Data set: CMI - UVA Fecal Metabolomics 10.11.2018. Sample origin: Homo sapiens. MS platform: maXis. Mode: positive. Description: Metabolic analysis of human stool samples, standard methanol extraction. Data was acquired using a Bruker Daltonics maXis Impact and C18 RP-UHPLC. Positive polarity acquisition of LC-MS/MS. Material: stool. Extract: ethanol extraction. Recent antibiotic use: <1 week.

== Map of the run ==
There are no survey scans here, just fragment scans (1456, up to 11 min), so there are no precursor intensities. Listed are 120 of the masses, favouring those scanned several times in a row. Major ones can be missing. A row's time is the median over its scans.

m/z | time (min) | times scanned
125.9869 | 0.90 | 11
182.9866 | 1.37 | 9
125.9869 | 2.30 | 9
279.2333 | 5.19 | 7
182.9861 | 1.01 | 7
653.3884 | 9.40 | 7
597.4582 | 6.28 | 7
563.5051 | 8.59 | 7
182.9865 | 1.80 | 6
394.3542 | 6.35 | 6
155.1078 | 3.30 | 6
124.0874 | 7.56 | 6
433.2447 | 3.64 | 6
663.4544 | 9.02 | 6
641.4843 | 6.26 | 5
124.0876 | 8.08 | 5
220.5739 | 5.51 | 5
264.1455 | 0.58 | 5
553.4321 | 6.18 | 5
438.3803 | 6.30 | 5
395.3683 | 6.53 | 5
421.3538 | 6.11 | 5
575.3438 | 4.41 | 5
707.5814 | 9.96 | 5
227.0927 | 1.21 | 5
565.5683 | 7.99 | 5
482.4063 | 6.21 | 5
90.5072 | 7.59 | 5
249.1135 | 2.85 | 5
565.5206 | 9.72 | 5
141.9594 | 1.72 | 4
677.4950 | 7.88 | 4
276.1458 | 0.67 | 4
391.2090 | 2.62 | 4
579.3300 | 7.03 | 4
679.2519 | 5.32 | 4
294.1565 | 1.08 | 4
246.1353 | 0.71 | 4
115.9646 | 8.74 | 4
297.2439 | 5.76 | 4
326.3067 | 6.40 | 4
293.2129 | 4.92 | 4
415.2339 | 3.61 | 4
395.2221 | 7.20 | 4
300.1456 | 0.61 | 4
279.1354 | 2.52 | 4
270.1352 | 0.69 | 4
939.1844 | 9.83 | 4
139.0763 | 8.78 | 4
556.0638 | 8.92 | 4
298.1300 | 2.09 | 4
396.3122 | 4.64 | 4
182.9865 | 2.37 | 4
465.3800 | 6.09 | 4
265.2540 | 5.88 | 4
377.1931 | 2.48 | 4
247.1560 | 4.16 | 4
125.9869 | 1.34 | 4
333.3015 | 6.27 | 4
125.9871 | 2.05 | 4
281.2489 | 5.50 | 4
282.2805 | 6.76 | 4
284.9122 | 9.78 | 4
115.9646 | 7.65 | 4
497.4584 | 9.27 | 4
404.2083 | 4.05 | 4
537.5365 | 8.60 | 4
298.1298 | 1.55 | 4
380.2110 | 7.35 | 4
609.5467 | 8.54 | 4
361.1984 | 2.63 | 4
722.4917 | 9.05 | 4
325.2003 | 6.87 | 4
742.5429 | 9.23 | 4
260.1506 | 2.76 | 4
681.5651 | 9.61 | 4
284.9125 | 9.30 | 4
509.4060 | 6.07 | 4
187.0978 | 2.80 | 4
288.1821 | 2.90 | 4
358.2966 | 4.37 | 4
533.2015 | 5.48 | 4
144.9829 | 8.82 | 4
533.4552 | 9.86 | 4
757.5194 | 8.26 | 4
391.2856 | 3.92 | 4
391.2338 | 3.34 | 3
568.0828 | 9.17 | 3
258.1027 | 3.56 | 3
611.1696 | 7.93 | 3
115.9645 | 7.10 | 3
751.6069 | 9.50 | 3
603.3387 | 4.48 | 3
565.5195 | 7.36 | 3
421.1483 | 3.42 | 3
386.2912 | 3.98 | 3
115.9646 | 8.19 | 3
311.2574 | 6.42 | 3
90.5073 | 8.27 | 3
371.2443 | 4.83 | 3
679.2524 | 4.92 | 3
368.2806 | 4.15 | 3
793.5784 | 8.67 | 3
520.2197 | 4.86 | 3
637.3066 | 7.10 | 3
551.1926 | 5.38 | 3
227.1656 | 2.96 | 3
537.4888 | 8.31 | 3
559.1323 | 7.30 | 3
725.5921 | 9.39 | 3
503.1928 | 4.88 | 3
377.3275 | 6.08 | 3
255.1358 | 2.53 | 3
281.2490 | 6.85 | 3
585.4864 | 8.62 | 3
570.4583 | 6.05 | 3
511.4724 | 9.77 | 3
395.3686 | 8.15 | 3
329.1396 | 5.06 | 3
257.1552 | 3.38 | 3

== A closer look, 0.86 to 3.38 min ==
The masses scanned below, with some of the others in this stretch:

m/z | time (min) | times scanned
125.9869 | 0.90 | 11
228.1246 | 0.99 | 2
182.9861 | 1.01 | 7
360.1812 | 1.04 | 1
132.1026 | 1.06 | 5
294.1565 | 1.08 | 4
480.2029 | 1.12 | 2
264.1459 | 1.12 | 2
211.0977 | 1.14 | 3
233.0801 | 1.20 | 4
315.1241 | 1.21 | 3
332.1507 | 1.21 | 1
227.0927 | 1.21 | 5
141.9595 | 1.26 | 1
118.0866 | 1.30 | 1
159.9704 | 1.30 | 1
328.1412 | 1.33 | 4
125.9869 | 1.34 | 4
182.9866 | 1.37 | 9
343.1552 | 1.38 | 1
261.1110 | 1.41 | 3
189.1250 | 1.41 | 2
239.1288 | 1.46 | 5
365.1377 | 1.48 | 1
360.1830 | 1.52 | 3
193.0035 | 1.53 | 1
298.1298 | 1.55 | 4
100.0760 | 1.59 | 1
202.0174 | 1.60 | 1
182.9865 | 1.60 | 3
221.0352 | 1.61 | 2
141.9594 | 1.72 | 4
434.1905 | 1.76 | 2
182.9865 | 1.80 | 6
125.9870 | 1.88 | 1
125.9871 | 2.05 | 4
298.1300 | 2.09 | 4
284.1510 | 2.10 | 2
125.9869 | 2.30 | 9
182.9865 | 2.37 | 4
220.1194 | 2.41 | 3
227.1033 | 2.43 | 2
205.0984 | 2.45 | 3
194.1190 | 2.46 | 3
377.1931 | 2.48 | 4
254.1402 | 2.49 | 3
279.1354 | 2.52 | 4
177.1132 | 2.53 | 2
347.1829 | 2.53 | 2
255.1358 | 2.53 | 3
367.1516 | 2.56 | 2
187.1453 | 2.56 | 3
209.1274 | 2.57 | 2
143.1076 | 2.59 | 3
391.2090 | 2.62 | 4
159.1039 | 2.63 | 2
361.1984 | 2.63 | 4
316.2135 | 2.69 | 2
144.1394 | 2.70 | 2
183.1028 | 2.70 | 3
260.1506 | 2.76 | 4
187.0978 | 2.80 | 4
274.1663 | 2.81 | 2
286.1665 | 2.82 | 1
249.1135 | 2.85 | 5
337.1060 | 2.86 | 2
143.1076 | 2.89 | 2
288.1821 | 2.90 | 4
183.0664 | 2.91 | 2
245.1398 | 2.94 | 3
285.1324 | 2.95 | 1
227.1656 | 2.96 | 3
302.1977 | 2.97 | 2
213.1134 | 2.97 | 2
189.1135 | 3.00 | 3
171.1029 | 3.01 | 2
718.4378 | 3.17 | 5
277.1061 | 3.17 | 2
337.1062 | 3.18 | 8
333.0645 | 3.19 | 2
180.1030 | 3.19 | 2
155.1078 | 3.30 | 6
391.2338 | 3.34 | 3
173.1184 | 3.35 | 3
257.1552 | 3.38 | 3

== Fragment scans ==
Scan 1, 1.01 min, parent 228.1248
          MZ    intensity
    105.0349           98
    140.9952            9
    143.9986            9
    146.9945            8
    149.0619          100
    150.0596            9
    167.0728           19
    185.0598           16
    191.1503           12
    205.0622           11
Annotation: Ion formula C11H18NO4+; adduct and structure open. This scan alone may not settle the call. Much of the strong signal is not assigned to this ion.

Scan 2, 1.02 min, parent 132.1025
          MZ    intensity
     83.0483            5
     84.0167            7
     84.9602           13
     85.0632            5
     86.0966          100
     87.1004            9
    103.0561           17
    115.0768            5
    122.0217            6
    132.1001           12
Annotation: Tentatively Leucine, CC(C)CC(N)C(=O)O or a related isomer (C6H13NO2, [M+H]+). Likely class: Carboxylic acids and derivatives.
Assigned peaks:
115.0768: C6H11O2+ (loss of NH3)
86.0966: C5H12N+ (loss of CH2O2)

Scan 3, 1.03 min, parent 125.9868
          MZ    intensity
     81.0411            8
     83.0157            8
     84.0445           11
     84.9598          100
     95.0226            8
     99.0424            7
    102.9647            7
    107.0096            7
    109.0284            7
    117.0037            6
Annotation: Reads as inorganic or metal-containing ion.

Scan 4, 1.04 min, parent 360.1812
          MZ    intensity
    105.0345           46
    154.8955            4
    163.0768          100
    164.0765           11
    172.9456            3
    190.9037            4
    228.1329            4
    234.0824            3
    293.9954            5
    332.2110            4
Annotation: Ion formula C20H26NO5+; adduct and structure open. This scan alone may not settle the call.
Assigned peaks:
163.0768: C10H11O2+ (loss of C10H15NO3)
105.0345: C7H5O+

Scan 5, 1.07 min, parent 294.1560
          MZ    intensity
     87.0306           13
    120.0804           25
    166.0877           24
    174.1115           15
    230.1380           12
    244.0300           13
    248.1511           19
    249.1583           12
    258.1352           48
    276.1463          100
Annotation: C12H24NO7+; most likely C12H23NO7 as [M+H]+. No structure assigned. This scan alone may not settle the call.
Assigned peaks:
276.1463: C12H22NO6+ (loss of H2O)
258.1352: C12H20NO5+ (loss of 2 H2O)
248.1511: C11H22NO5+ (loss of CH2O2)
166.0877: C9H12NO2+

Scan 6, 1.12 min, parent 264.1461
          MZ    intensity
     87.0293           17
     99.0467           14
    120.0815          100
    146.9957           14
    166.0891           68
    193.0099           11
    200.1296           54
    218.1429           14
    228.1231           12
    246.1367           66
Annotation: Ion formula C11H22NO6+; adduct and structure open. This scan alone may not settle the call.

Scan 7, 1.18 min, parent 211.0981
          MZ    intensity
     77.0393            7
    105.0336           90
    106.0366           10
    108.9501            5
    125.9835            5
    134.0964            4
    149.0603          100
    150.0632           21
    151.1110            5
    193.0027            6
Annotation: [M+H]+ of C11H14O4, probably 2-(2-Hydroxyethoxy)ethyl benzoate, O=C(OCCOCCO)c1ccccc1. Likely class: Benzene and substituted derivatives. This scan alone may not settle the call.
Structure candidates for C11H14O4 [M+H]+, most likely first:
2-(2-Hydroxyethoxy)ethyl benzoate, O=C(OCCOCCO)c1ccccc1, p=0.77
none of these, p=0.23
Assigned peaks:
149.0603: C9H9O2+ (piece *CCOC(=O)c1ccccc1)
105.0336: C7H5O+ benzoyl
77.0393: C6H5+ phenyl

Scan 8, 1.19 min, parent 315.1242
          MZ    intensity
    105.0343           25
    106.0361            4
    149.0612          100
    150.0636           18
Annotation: [M+H]+ of C18H18O5, probably Diethylene glycol dibenzoate, O=C(OCCOCCOC(=O)c1ccccc1)c1ccccc1. This scan alone may not settle the call.
Structure candidates for C18H18O5 [M+H]+, most likely first:
Diethylene glycol dibenzoate, O=C(OCCOCCOC(=O)c1ccccc1)c1ccccc1, p=0.87
none of these, p=0.13
Assigned peaks:
149.0612: C9H9O2+ (piece *CCOC(=O)c1ccccc1)
105.0343: C7H5O+ benzoyl

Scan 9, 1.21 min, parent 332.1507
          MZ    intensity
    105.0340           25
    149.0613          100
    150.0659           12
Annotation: Best structure, with high confidence: Diethylene glycol dibenzoate, O=C(OCCOCCOC(=O)c1ccccc1)c1ccccc1 (C18H18O5, [M+NH4]+). Likely class: Benzene and substituted derivatives. This scan alone may not settle the call.
Structure candidates for C18H18O5 [M+NH4]+, most likely first:
Diethylene glycol dibenzoate, O=C(OCCOCCOC(=O)c1ccccc1)c1ccccc1, p=0.91
none of these, p=0.09
Assigned peaks:
149.0613: C9H9O2+ (piece *CCOC(=O)c1ccccc1)
105.0340: C7H5O+ benzoyl

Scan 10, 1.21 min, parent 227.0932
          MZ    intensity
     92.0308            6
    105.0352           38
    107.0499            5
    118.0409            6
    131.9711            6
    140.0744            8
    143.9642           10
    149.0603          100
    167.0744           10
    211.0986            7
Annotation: Ion formula probably C11H15O5+.
Assigned peaks:
149.0603: C9H9O2+ (loss of C2H6O3)
107.0499: C7H7O+ (loss of C4H8O4)

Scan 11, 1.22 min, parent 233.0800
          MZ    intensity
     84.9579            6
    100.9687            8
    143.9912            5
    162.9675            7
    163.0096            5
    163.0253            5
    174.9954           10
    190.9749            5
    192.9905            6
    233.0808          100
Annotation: Ion formula C11H14NaO4+; adduct and structure open. This ion alone may not settle the call.

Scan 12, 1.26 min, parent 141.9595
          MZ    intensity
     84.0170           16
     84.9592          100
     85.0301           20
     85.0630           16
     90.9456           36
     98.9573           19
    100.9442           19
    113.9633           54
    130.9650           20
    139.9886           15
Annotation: Reads as inorganic or metal-containing ion.

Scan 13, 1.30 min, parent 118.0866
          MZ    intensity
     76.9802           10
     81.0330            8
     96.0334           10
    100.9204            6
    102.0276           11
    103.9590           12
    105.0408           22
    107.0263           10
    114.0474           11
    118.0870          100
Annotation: Ion formula probably C5H12NO2+.

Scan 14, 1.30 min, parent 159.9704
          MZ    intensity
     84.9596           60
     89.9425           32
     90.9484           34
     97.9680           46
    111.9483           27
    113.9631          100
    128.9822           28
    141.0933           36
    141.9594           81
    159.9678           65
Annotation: Reads as inorganic or metal-containing ion.

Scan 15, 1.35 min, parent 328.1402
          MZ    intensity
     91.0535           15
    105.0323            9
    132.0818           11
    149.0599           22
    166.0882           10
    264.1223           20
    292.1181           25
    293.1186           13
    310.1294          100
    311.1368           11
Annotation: C15H22NO7+; most likely C15H21NO7 as [M+H]+. No structure assigned.
Structure candidates for C15H21NO7 [M+H]+, most likely first:
O=CC(NC(Cc1ccccc1)C(=O)O)C(O)C(O)C(O)CO, p=0.15
none of these, p=0.85
Assigned peaks:
311.1368: C15H21NO6+•
310.1294: C15H20NO6+ (loss of H2O)
292.1181: C15H18NO5+ (loss of 2 H2O)
166.0882: C9H12NO2+ (loss of C6H10O5)
149.0599: C9H9O2+ (loss of C6H13NO5)
132.0818: C9H10N+ (loss of C6H12O7)

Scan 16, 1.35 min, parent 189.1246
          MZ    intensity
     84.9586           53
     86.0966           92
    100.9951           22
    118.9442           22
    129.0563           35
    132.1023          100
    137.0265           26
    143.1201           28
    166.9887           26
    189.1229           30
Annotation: C8H17N2O3+; most likely C8H16N2O3 as [M+H]+. No structure assigned. Much of the strong signal is not assigned to this ion.

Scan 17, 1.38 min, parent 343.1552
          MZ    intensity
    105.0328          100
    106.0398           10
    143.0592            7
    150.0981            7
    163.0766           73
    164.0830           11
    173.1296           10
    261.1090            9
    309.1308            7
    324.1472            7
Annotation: Ion formula C20H23O5+; adduct and structure open.

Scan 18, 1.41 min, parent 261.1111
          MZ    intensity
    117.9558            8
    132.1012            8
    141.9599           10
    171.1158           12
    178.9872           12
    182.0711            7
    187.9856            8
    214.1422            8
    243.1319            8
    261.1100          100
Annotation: Ion formula probably C13H18NaO4+. This ion alone may not settle the call.

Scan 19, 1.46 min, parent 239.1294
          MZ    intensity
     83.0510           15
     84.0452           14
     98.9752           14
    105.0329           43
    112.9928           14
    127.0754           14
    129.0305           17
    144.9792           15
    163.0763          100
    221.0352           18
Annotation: Ion formula C13H19O4+; adduct and structure open. This scan alone may not settle the call. Much of the strong signal is not assigned to this ion.

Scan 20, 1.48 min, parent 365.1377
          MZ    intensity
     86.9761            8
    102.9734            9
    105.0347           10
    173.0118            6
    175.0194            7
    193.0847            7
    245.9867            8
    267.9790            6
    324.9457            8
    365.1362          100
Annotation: Ion formula C20H22NaO5+; adduct and structure open. This ion alone may not settle the call.

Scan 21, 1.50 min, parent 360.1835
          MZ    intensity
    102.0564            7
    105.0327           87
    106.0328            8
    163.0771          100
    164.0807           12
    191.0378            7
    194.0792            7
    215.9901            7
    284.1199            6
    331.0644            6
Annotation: Ion formula C20H26NO5+; adduct and structure open. This scan alone may not settle the call.
Assigned peaks:
163.0771: C10H11O2+ (loss of C10H15NO3)
102.0564: C4H8NO2+

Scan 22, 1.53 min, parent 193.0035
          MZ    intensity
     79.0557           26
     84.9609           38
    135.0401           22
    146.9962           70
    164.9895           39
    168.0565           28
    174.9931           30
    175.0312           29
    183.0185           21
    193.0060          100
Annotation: Mass differences fit H2O to 174.9931.

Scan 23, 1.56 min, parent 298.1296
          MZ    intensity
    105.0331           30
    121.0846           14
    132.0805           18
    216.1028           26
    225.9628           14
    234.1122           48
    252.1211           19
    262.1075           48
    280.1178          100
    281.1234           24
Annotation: Ion formula C14H20NO6+; adduct and structure open.

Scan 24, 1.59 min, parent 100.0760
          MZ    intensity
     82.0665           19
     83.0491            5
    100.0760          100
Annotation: Ion formula C5H10NO+; adduct and structure open. This scan alone may not settle the call.
Structure candidates for C5H9NO [M+H]+, most likely first:
2-aminopent-1-en-3-one, C=C(N)C(=O)CC, p=0.10
2-imino-3-methylbutanal, CC(C)C(=N)C=O, p=0.06
4-aminopent-3-en-2-one, CC(=O)C=C(C)N, p=0.06
none of these, p=0.78
Assigned peaks:
100.0760: precursor
83.0491: C5H7O+ (loss of NH3)
82.0665: C5H8N+ (loss of H2O)

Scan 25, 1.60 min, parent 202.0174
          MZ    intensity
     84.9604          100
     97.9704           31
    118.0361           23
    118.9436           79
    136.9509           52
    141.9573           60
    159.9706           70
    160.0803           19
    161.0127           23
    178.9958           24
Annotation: Mass differences fit C3H6 to 159.9706.

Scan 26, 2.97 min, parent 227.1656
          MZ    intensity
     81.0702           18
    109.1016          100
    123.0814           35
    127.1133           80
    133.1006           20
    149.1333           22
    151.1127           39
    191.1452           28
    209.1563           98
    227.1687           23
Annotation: Ion formula C13H23O3+; adduct and structure open. May be an in-source fragment.
Assigned peaks:
151.1127: C10H15O+ (loss of C3H8O2)
149.1333: C11H17+ (loss of C2H6O3)
127.1133: C8H15O+ (loss of C5H8O2)
123.0814: C8H11O+ (loss of C5H12O2)
109.1016: C8H13+ (loss of C5H10O3)
81.0702: C6H9+ (loss of C7H14O3)

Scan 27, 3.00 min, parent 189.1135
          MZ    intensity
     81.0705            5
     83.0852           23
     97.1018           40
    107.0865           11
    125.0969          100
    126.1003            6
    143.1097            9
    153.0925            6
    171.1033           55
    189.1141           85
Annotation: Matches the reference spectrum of Azelaic acid. Formula C9H16O4, ion [M+H]+, structure C(CCCCCC(=O)O)CC(=O)O. Lipid shorthand: FA 9:1;O2. (Lipids and lipid-like molecules / Fatty Acyls).
Assigned peaks:
189.1141: precursor
171.1033: C9H15O3+ (loss of H2O)
153.0925: C9H13O2+ (loss of 2 H2O)
125.0969: C8H13O+ (loss of CH2O2 + H2O)
107.0865: C8H11+
97.1018: C7H13+ (loss of C2H4O4)
83.0852: C6H11+ (loss of C3H6O4)

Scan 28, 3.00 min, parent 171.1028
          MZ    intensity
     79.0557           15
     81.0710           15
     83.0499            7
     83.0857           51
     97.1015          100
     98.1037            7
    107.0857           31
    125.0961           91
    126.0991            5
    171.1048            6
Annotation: Appears at about the same time as scan 27, and the two masses fit one molecule, C9H16O4, as [M+H]+ there and [M+H-H2O]+ here. So this ion is probably C9H15O3+.
Assigned peaks:
125.0961: C8H13O+ (loss of CH2O2)
107.0857: C8H11+ (loss of CH2O2 + H2O)
97.1015: C7H13+ (loss of C2H2O3)
83.0857: C6H11+ (loss of C3H4O3)
83.0499: C5H7O+ (loss of C4H8O2)
81.0710: C6H9+ (loss of C3H6O3)

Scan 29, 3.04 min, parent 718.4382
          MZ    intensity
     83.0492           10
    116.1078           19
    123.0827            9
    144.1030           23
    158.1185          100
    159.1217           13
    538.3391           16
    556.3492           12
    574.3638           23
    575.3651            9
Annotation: C36H64NO13+; most likely C36H63NO13 as [M+H]+. No structure assigned.
Assigned peaks:
574.3638: C29H52NO10+ (loss of C7H12O3)
556.3492: C29H50NO9+ (loss of C7H14O4)
538.3391: C29H48NO8+ (loss of C7H16O5)
158.1185: C8H16NO2+
144.1030: C7H14NO2+
116.1078: C6H14NO+
83.0492: C5H7O+

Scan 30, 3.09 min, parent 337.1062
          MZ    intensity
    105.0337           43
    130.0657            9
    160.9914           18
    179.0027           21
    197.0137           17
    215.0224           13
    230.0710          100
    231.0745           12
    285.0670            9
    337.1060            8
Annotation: Ion formula C18H18NaO5+; adduct and structure open. This ion alone may not settle the call.
Assigned peaks:
337.1060: precursor
230.0710: C15H11NaO+•
105.0337: C7H5O+

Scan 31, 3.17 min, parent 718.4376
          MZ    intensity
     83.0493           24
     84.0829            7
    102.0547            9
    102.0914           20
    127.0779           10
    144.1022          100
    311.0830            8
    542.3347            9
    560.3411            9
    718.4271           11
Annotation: C36H64NO13+; most likely C36H63NO13 as [M+H]+. No structure assigned. Likely class: Organooxygen compounds.
Assigned peaks:
542.3347: C28H48NO9+ (loss of C8H16O4)
144.1022: C7H14NO2+
102.0914: C5H12NO+
102.0547: C4H8NO2+
83.0493: C5H7O+

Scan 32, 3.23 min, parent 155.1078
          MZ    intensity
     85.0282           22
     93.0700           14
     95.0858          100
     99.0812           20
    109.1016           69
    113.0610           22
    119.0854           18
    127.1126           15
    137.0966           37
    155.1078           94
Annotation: Ion formula C9H15O2+; adduct and structure open.
Assigned peaks:
155.1078: precursor
137.0966: C9H13O+ (loss of H2O)
127.1126: C8H15O+ (loss of CO)
119.0854: C9H11+ (loss of 2 H2O)
113.0610: C6H9O2+ (loss of C3H6)
109.1016: C8H13+ (loss of CH2O2)
99.0812: C6H11O+ (loss of C3H4O)
95.0858: C7H11+ (loss of C2H4O2)
93.0700: C7H9+ (loss of C2H6O2)
85.0282: C4H5O2+ (loss of C5H10)

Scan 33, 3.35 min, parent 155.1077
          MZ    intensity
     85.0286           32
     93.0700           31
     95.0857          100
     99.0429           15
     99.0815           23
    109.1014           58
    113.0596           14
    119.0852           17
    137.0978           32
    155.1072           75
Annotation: C9H15O2+; most likely C9H14O2 as [M+H]+. No structure assigned.
Structure candidates for C9H14O2 [M+H]+, most likely first:
5-pent-1-enyloxolan-2-one, CCCC=CC1CCC(=O)O1, p=0.07
5-(3-methylbut-1-enyl)oxolan-2-one, CC(C)C=CC1CCC(=O)O1, p=0.04
none of these, p=0.89
Assigned peaks:
155.1072: precursor
137.0978: C9H13O+ (loss of H2O)
119.0852: C9H11+ (loss of 2 H2O)
113.0596: C6H9O2+ (loss of C3H6)
109.1014: C8H13+ (loss of CH2O2)
99.0815: C6H11O+ (loss of C3H4O)
95.0857: C7H11+ (loss of C2H4O2)
93.0700: C7H9+ (loss of C2H6O2)
85.0286: C4H5O2+ (loss of C5H10)

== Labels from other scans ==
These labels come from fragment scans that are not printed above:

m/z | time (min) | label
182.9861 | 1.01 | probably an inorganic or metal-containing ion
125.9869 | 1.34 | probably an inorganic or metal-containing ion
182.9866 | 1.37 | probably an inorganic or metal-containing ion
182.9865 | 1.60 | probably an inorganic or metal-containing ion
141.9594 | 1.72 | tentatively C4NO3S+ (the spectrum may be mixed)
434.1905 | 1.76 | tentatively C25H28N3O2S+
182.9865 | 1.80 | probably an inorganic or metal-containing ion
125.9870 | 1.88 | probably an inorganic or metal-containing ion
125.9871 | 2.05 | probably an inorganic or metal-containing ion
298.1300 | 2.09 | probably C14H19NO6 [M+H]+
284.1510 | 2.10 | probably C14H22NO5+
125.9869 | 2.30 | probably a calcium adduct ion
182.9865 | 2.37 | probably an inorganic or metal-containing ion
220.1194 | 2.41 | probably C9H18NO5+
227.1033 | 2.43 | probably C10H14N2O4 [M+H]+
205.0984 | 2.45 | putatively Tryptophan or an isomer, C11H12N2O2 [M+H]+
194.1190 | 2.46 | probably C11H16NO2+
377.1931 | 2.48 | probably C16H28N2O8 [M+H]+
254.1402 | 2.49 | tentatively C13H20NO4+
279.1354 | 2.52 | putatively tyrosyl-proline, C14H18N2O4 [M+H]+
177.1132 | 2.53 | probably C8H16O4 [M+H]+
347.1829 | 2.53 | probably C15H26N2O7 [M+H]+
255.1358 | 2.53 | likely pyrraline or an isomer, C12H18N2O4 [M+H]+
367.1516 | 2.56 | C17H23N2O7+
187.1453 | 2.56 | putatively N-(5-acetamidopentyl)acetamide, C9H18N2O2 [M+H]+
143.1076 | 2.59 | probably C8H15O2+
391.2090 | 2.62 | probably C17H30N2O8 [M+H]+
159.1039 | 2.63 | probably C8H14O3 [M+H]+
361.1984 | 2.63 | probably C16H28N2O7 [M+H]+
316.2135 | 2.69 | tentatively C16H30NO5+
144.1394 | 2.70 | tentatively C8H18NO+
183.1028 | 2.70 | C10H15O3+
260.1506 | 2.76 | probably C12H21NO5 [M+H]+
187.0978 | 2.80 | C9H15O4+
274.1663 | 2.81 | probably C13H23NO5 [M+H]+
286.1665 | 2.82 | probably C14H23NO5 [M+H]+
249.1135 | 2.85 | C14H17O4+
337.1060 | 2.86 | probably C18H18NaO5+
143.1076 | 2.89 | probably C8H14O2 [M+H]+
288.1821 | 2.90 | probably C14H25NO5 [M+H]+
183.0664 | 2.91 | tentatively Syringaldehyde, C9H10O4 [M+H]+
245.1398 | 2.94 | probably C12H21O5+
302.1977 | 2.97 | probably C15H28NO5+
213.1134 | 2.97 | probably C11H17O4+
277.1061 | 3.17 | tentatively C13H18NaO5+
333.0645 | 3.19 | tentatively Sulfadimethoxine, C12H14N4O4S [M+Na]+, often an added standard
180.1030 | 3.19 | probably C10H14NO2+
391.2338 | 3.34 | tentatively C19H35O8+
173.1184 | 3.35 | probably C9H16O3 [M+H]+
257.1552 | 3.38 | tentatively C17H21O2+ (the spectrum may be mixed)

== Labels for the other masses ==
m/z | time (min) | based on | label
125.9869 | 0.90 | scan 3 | probably an inorganic or metal-containing ion
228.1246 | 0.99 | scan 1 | probably C11H18NO4+ (the spectrum may be mixed)
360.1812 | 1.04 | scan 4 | probably C20H26NO5+
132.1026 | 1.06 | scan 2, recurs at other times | tentatively Leucine or an isomer, C6H13NO2 [M+H]+ (perhaps background, or a peak's tail)
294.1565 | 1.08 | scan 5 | probably C12H23NO7 [M+H]+
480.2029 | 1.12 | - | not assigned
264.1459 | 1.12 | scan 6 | probably C11H22NO6+
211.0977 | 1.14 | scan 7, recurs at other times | likely 2-(2-Hydroxyethoxy)ethyl benzoate, C11H14O4 [M+H]+, usually a lab contaminant (perhaps background, or a peak's tail)
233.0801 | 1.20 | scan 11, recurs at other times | probably C11H14NaO4+ (perhaps background, or a peak's tail)
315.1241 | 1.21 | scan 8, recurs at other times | likely Diethylene glycol dibenzoate, C18H18O5 [M+H]+, usually a lab contaminant (perhaps background, or a peak's tail)
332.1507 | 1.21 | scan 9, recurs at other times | likely Diethylene glycol dibenzoate, C18H18O5 [M+NH4]+, usually a lab contaminant (perhaps background, or a peak's tail)
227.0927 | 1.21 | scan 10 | tentatively C11H15O5+
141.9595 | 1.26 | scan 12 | probably an inorganic or metal-containing ion
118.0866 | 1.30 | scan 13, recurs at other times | tentatively C5H12NO2+ (perhaps background, or a peak's tail)
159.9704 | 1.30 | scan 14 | probably an inorganic or metal-containing ion
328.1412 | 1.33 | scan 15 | probably C15H21NO7 [M+H]+
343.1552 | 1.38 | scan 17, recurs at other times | probably C20H23O5+ (perhaps background, or a peak's tail)
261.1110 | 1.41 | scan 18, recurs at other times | tentatively C13H18NaO4+ (perhaps background, or a peak's tail)
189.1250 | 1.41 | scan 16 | probably C8H16N2O3 [M+H]+ (the spectrum may be mixed)
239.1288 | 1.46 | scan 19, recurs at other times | probably C13H19O4+ (the spectrum may be mixed) (perhaps background, or a peak's tail)
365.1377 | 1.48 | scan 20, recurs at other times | probably C20H22NaO5+ (perhaps background, or a peak's tail)
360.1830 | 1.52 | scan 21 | probably C20H26NO5+
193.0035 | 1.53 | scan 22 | not assigned
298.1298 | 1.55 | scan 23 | probably C14H20NO6+
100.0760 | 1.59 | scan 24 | probably C5H10NO+
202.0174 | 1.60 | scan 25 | not assigned
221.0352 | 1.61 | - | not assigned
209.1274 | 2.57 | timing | probably [M+Na]+ of the molecule that gives 187.1453 (putatively N-(5-acetamidopentyl)acetamide)
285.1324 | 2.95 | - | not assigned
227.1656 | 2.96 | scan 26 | C13H23O3+
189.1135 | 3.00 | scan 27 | putatively Azelaic acid, C9H16O4 [M+H]+
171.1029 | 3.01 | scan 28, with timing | probably [M+H-H2O]+ of the molecule that gives 189.1135 (putatively Azelaic acid)
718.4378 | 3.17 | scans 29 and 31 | probably C36H63NO13 [M+H]+
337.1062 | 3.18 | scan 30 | probably C18H18NaO5+
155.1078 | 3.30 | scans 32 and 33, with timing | probably [M+H-H2O]+ of the molecule that gives 173.1184 (C9H16O3)

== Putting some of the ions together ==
- At 2.56 min, 2 masses probably come from one molecule, putatively N-(5-acetamidopentyl)acetamide (C9H18N2O2): 187.1453 [M+H]+ and 209.1274 [M+Na]+.
- At 3.00 min, 2 masses probably come from one molecule, putatively Azelaic acid (C9H16O4): 189.1135 [M+H]+ and 171.1029 [M+H-H2O]+.
- At 3.35 min, 2 masses probably come from one molecule, C9H16O3: 173.1184 [M+H]+ and 155.1078 [M+H-H2O]+.